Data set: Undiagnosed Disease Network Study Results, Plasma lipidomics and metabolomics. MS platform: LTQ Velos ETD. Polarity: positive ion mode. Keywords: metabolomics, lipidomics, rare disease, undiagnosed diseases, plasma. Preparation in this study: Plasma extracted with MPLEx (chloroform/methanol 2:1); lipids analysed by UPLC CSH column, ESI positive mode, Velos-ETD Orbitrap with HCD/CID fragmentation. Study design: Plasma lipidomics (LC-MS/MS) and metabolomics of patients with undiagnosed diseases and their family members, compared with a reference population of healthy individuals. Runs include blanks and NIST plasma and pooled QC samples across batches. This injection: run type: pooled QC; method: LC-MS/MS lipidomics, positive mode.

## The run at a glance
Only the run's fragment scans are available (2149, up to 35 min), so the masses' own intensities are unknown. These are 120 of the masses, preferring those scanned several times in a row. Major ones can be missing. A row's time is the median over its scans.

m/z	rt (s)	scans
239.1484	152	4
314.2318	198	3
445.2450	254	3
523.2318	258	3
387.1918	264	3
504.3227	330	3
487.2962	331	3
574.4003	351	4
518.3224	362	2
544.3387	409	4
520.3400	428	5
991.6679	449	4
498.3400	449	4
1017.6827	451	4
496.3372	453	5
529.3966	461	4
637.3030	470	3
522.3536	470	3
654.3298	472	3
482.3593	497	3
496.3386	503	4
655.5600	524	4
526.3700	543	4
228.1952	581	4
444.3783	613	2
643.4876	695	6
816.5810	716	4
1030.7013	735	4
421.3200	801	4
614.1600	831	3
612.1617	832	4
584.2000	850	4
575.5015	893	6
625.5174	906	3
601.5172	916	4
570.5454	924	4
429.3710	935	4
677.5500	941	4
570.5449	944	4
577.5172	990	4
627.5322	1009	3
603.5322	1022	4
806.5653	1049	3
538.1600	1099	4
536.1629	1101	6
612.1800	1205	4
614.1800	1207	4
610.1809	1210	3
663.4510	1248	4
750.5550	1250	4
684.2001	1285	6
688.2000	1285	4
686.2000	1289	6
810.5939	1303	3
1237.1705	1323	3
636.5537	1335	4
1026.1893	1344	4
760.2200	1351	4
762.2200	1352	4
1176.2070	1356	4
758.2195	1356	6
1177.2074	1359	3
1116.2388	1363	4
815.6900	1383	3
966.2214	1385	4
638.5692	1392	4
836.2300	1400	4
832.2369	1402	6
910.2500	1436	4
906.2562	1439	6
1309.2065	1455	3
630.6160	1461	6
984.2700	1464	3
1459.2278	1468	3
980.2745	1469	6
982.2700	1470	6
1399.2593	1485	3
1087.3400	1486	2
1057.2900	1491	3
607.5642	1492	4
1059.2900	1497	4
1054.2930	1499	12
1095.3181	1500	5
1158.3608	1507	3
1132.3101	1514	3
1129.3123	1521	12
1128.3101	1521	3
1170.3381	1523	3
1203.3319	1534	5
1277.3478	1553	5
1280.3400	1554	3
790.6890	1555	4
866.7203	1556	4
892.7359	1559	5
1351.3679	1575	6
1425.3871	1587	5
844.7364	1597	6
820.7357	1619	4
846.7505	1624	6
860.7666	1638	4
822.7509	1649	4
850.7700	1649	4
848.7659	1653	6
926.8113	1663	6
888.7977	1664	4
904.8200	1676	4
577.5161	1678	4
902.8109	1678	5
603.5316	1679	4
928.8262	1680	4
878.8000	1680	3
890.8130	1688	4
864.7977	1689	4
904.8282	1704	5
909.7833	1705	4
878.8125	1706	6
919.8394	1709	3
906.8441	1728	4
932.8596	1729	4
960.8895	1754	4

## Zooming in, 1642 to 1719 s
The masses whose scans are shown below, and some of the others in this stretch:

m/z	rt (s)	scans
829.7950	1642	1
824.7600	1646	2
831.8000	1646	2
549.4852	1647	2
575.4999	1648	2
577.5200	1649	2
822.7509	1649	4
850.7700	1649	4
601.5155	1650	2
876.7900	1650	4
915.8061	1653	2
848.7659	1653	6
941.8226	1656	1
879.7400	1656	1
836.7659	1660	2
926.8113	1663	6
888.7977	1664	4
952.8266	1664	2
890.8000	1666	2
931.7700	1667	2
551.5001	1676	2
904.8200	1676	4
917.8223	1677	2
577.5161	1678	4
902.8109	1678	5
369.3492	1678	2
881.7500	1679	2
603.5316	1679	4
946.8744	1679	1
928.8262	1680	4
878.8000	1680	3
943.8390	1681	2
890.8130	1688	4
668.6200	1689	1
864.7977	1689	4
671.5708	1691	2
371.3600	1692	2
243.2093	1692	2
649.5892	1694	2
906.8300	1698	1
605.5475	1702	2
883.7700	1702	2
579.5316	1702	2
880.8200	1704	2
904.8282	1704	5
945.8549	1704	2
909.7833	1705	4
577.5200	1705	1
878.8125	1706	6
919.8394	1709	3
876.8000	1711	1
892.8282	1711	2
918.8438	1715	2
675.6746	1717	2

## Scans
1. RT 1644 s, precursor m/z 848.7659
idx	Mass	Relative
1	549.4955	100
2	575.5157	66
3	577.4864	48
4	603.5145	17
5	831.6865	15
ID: Best ion formula, uncertain: C53H102NO6+.

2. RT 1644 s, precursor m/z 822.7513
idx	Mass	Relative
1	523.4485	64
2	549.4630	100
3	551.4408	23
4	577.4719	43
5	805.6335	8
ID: Best ion formula, uncertain: C51H100NO6+. This scan alone may not settle the call. Some main peaks are unassigned, so the spectrum may be mixed.

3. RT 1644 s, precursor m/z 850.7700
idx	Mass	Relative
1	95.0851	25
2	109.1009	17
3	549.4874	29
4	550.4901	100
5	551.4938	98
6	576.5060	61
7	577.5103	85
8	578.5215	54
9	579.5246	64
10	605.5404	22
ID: Best ion formula, uncertain: C53H102NO6+. The selected precursor is its M+2 isotope peak.

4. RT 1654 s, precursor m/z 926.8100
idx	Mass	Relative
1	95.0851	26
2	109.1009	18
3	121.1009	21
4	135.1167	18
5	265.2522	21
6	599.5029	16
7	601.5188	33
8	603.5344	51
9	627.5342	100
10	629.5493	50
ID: Level 3: TG 56:5 | C59H104O6 | [M+NH4]+.
Assigned peaks: m/z 95.0851 C7H11+; m/z 109.1009 C8H13+; m/z 121.1009 C9H13+; m/z 135.1167 C10H15+; m/z 265.2522 C18H33O+; m/z 599.5029 C39H67O4+; m/z 601.5188 C39H69O4+; m/z 603.5344 C39H71O4+; m/z 627.5342 C41H71O4+; m/z 629.5493 C41H73O4+

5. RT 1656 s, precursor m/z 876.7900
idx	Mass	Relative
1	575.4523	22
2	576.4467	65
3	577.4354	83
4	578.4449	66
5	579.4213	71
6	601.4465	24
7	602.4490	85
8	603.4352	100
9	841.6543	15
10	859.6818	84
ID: Best ion formula, uncertain: C55H104NO6+. The selected precursor is its M+2 isotope peak.

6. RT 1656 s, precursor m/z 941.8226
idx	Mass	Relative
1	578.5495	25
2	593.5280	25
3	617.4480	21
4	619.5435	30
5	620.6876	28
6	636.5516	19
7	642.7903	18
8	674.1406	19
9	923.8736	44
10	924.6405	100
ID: Best ion formula, uncertain: C59H109N2O6+. This ion alone may not settle the call.

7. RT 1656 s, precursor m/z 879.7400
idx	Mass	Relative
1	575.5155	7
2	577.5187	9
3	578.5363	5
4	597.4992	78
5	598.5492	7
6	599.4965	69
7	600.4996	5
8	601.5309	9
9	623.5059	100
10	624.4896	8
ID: Best ion formula, uncertain: C55H100NaO6+. This scan alone may not settle the call.

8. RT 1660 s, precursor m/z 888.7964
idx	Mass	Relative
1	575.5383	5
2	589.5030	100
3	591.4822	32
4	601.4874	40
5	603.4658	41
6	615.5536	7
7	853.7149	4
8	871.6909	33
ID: Best ion formula, uncertain: C56H106NO6+.
Assigned peaks: m/z 575.5383 C38H71O3+; m/z 589.5030 C37H67NO4+•; m/z 591.4822 C36H65NO5+•; m/z 615.5536 C37H75O6+

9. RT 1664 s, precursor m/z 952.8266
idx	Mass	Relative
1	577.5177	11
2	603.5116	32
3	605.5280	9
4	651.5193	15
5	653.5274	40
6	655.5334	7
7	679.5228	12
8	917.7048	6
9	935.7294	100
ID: Best ion formula, uncertain: C61H110NO6+. This scan alone may not settle the call. Some main peaks are unassigned, so the spectrum may be mixed.

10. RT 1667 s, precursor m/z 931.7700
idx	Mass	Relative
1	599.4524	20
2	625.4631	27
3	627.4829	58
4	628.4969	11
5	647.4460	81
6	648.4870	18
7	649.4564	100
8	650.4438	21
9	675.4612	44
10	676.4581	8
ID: This mass peaks at the same time as that of scan 4, and together they fit one molecule, C59H104O6, as [M+NH4]+ there and [M+Na]+ here. The ion is then C59H104NaO6+.

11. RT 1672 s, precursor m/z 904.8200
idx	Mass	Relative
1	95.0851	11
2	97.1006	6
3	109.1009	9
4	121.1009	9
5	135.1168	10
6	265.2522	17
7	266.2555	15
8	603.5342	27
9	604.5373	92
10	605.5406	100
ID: Ion formula C57H108NO6+; adduct and structure open. The selected precursor is its M+2 isotope peak.

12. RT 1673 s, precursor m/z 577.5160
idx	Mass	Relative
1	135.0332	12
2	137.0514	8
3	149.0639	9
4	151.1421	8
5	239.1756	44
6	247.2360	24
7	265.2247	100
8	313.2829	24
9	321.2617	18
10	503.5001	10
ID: Best ion formula, uncertain: C37H69O4+. This scan alone may not settle the call. Some main peaks are unassigned, so the spectrum may be mixed.

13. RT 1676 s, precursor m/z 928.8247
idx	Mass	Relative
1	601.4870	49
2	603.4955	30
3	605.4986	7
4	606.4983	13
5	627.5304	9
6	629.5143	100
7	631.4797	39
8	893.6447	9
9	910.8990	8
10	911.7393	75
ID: Ion C59H110NO6+, likely [M+NH4]+ of C59H106O6; structure open.

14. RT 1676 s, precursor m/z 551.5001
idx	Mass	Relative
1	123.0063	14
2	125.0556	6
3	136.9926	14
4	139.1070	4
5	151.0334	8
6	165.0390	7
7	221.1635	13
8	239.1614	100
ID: Ion formula C35H67O4+; adduct and structure open. This scan alone may not settle the call.

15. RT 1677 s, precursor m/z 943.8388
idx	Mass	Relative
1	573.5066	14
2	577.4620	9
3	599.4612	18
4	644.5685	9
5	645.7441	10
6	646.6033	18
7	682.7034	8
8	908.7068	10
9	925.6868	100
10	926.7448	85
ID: Ion formula C59H111N2O6+; adduct and structure open. This ion alone may not settle the call. Some main peaks are unassigned, so the spectrum may be mixed.

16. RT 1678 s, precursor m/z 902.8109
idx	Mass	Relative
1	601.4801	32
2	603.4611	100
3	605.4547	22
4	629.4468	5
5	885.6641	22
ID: Best ion formula, uncertain: C57H108NO6+. Some main peaks are unassigned, so the spectrum may be mixed.

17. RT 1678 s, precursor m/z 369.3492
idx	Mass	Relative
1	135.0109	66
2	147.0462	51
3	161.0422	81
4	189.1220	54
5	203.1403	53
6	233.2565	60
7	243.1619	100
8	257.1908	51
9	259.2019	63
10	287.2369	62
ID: Ion formula C27H45+; adduct and structure open. This scan alone may not settle the call. Some main peaks are unassigned, so the spectrum may be mixed.

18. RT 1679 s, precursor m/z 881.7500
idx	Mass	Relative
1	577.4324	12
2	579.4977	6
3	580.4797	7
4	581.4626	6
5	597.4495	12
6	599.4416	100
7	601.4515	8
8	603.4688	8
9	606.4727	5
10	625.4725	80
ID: Ion formula C55H102NaO6+; adduct and structure open. This scan alone may not settle the call. Some main peaks are unassigned, so the spectrum may be mixed.

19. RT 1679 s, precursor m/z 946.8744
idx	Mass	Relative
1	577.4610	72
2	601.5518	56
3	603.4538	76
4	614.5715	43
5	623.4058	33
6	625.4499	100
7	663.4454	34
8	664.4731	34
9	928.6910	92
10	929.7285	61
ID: Best ion formula, uncertain: C60H116NO6+.

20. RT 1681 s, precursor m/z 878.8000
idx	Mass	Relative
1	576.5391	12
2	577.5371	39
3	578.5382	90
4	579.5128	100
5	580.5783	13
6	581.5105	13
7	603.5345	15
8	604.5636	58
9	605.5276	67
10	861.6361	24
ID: Best ion formula, uncertain: C55H106NO6+. The selected precursor is its M+2 isotope peak.

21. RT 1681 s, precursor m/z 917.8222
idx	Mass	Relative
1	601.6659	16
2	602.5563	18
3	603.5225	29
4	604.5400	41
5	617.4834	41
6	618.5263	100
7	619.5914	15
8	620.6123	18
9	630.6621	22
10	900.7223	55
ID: Ion formula C57H109N2O6+; adduct and structure open. This ion alone may not settle the call.

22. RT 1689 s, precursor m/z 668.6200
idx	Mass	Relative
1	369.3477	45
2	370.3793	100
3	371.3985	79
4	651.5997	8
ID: Best ion formula, uncertain: C41H82NO5+. This scan alone may not settle the call.

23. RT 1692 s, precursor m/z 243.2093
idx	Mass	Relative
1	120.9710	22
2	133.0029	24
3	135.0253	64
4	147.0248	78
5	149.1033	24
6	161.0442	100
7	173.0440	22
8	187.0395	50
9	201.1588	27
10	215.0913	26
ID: Ion formula C18H27+; adduct and structure open. This scan alone may not settle the call. Some main peaks are unassigned, so the spectrum may be mixed.

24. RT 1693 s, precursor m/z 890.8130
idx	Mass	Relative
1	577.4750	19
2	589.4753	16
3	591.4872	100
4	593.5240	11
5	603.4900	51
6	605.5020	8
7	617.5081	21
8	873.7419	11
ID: Best ion formula, uncertain: C56H108NO6+.

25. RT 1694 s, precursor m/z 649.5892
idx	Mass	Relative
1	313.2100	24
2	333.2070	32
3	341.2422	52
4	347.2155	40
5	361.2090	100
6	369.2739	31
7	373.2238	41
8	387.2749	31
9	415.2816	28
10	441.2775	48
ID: Best ion formula, uncertain: C45H77O2+. This scan alone may not settle the call. Some main peaks are unassigned, so the spectrum may be mixed.

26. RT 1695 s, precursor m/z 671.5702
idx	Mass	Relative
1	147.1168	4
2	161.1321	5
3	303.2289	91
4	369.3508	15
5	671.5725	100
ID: Lipid CE 18:2 (C45H76O2, [M+Na]+), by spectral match.
Assigned peaks: m/z 161.1321 C12H17+; m/z 303.2289 C18H32NaO2+; m/z 369.3508 C27H45+; m/z 671.5725 C45H76NaO2+ (precursor)

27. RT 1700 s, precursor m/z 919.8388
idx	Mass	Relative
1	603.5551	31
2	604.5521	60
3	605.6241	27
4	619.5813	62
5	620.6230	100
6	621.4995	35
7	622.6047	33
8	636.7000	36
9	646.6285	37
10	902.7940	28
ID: Best ion formula, uncertain: C57H111N2O6+. This ion alone may not settle the call.
Assigned peaks: m/z 603.5551 C36H75O6+; m/z 604.5521 C35H74NO6+; m/z 605.6241 C41H81O2+; m/z 636.7000 C43H90NO+

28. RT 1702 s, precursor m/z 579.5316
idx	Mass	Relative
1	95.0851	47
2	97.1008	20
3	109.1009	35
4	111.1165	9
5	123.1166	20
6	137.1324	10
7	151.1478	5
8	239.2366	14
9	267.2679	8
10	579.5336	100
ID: Best ion formula, uncertain: C37H71O4+.
Assigned peaks: m/z 95.0851 C7H11+; m/z 97.1008 C7H13+; m/z 109.1009 C8H13+; m/z 111.1165 C8H15+; m/z 123.1166 C9H15+; m/z 137.1324 C10H17+; m/z 151.1478 C11H19+; m/z 239.2366 C16H31O+; m/z 267.2679 C18H35O+; m/z 579.5336 C37H71O4+ (precursor)

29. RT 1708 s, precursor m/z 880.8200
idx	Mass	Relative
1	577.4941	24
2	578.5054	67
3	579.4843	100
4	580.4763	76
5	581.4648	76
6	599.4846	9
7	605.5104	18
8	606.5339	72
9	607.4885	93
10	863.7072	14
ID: Best ion formula, uncertain: C55H108NO6+. The selected precursor is its M+2 isotope peak.

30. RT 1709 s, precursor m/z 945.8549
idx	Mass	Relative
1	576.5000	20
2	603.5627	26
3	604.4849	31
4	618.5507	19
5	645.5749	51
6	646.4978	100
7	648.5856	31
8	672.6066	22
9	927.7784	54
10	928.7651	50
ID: Best ion formula, uncertain: C59H113N2O6+. This ion alone may not settle the call.

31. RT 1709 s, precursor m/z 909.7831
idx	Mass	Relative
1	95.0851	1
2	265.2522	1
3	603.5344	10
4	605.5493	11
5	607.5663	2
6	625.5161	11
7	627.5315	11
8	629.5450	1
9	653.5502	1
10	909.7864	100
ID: Ion C57H106NaO6+, likely [M+Na]+ of C57H106O6; structure open.
Assigned peaks: m/z 95.0851 C7H11+; m/z 265.2522 C18H33O+; m/z 607.5663 C39H75O4+; m/z 625.5161 C39H70NaO4+; m/z 629.5450 C39H74NaO4+; m/z 653.5502 C41H74NaO4+; m/z 909.7864 C57H106NaO6+ (precursor)

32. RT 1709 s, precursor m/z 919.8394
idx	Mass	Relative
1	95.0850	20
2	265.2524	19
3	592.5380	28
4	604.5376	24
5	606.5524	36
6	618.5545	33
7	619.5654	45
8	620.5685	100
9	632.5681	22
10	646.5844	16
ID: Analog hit: TG 53:2 | [M+NH4]+ | delta +29.0265 | +CH3N. 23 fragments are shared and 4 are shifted. That gives C57H107NO6 ([M+NH4]+). The scaffold is a hypothesis.
Assigned peaks: m/z 95.0850 C7H11+; m/z 265.2524 C18H33O+; m/z 619.5654 C40H75O4+

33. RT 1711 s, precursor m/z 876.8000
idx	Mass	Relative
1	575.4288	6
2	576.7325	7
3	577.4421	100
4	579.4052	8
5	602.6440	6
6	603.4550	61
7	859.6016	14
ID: Best ion formula, uncertain: C55H106NO6+. This scan alone may not settle the call. Some main peaks are unassigned, so the spectrum may be mixed.

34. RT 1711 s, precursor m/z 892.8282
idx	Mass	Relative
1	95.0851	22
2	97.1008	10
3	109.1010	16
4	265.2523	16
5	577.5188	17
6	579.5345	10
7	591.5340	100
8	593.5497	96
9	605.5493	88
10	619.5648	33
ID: Level 3: TG 53:1 | C56H106O6 | [M+NH4]+.
Assigned peaks: m/z 95.0851 C7H11+; m/z 97.1008 C7H13+; m/z 109.1010 C8H13+; m/z 265.2523 C18H33O+; m/z 577.5188 C37H69O4+; m/z 579.5345 C37H71O4+; m/z 591.5340 C38H71O4+; m/z 593.5497 C38H73O4+; m/z 605.5493 C39H73O4+; m/z 619.5648 C40H75O4+

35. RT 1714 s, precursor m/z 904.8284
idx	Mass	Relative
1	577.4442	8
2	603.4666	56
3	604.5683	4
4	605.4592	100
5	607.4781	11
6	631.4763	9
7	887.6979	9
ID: Appears at about the same time as scan 31, and the two masses fit one molecule, C57H106O6, as [M+Na]+ there and [M+NH4]+ here. That would make the ion C57H110NO6+.

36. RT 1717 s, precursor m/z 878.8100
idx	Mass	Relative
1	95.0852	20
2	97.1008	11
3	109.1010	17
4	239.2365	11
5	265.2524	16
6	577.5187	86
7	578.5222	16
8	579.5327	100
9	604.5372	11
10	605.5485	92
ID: Level 3: TG 52:1 | C55H104O6 | [M+NH4]+.
Assigned peaks: m/z 95.0852 C7H11+; m/z 97.1008 C7H13+; m/z 109.1010 C8H13+; m/z 239.2365 C16H31O+; m/z 265.2524 C18H33O+; m/z 577.5187 C37H69O4+; m/z 579.5327 C37H71O4+; m/z 605.5485 C39H73O4+

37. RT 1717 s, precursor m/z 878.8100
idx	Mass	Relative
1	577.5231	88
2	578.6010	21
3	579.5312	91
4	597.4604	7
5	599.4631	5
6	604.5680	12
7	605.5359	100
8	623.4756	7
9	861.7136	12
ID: Ion formula C55H108NO6+; adduct and structure open.
Assigned peaks: m/z 579.5312 C37H71O4+; m/z 604.5680 C39H74NO3+; m/z 605.5359 C38H71NO4+•

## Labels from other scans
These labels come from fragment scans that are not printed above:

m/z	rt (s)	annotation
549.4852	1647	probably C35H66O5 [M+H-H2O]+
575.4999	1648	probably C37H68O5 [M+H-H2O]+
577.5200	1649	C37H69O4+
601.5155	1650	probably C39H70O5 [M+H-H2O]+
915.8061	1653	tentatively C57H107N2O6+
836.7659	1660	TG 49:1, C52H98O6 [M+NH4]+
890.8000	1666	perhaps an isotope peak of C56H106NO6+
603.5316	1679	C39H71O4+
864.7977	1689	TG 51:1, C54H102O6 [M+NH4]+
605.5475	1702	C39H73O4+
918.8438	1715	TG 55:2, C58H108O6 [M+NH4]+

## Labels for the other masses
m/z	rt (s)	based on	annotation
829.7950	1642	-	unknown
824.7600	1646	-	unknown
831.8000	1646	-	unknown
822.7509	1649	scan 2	tentatively C51H100NO6+ (the spectrum may be mixed)
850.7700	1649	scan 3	perhaps an isotope peak of C53H102NO6+
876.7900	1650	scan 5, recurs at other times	perhaps an isotope peak of C55H104NO6+ (perhaps background, or a peak's tail)
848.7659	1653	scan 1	tentatively C53H102NO6+
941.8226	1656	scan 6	tentatively C59H109N2O6+
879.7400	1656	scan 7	tentatively C55H100NaO6+
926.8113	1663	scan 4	TG 56:5, C59H104O6 [M+NH4]+
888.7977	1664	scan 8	tentatively C56H106NO6+
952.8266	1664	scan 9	tentatively C61H110NO6+ (the spectrum may be mixed)
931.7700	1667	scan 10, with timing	probably [M+Na]+ of the molecule that gives 926.8113 (TG 56:5)
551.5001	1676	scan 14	probably C35H67O4+
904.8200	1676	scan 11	perhaps an isotope peak of C57H108NO6+
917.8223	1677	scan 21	probably C57H109N2O6+
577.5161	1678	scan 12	tentatively C37H69O4+ (the spectrum may be mixed)
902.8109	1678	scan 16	tentatively C57H108NO6+ (the spectrum may be mixed)
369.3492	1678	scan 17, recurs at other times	probably C27H45+ (the spectrum may be mixed) (perhaps background, or a peak's tail)
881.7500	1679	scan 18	probably C55H102NaO6+ (the spectrum may be mixed)
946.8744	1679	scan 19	tentatively C60H116NO6+
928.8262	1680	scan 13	probably C59H106O6 [M+NH4]+
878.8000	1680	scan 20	perhaps an isotope peak of C55H106NO6+
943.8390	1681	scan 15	probably C59H111N2O6+ (the spectrum may be mixed)
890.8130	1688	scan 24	tentatively C56H108NO6+
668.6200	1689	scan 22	tentatively C41H82NO5+
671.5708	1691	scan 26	putatively CE 18:2, C45H76O2 [M+Na]+
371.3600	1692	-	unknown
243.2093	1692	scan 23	probably C18H27+ (the spectrum may be mixed)
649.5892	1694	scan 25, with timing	probably [M+H]+ of the molecule that gives 671.5708 (putatively CE 18:2)
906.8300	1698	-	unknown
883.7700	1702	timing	probably [M+Na]+ of the molecule that gives 878.8125 (TG 52:1)
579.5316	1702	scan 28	tentatively C37H71O4+
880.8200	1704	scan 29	perhaps an isotope peak of C55H108NO6+
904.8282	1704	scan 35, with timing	probably [M+NH4]+ of the molecule that gives 909.7833 (C57H106O6)
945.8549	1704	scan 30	tentatively C59H113N2O6+
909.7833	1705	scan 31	probably C57H106O6 [M+Na]+
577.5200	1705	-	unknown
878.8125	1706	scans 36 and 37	TG 52:1, C55H104O6 [M+NH4]+
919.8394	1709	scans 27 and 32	probably C57H107NO6 [M+NH4]+
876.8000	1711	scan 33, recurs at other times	tentatively C55H106NO6+ (the spectrum may be mixed) (perhaps background, or a peak's tail)
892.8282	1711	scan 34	TG 53:1, C56H106O6 [M+NH4]+
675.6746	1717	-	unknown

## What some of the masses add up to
- At 1663 s, 2 masses probably come from one molecule, TG 56:5 (C59H104O6): 926.8113 [M+NH4]+ and 931.7700 [M+Na]+.
- At 1691 s, 2 masses probably come from one molecule, putatively CE 18:2 (C45H76O2): 671.5708 [M+Na]+ and 649.5892 [M+H]+.
- At 1705 s, 2 masses probably come from one molecule, C57H106O6: 909.7833 [M+Na]+ and 904.8282 [M+NH4]+.
- At 1706 s, 2 masses probably come from one molecule, TG 52:1 (C55H104O6): 878.8125 [M+NH4]+ and 883.7700 [M+Na]+.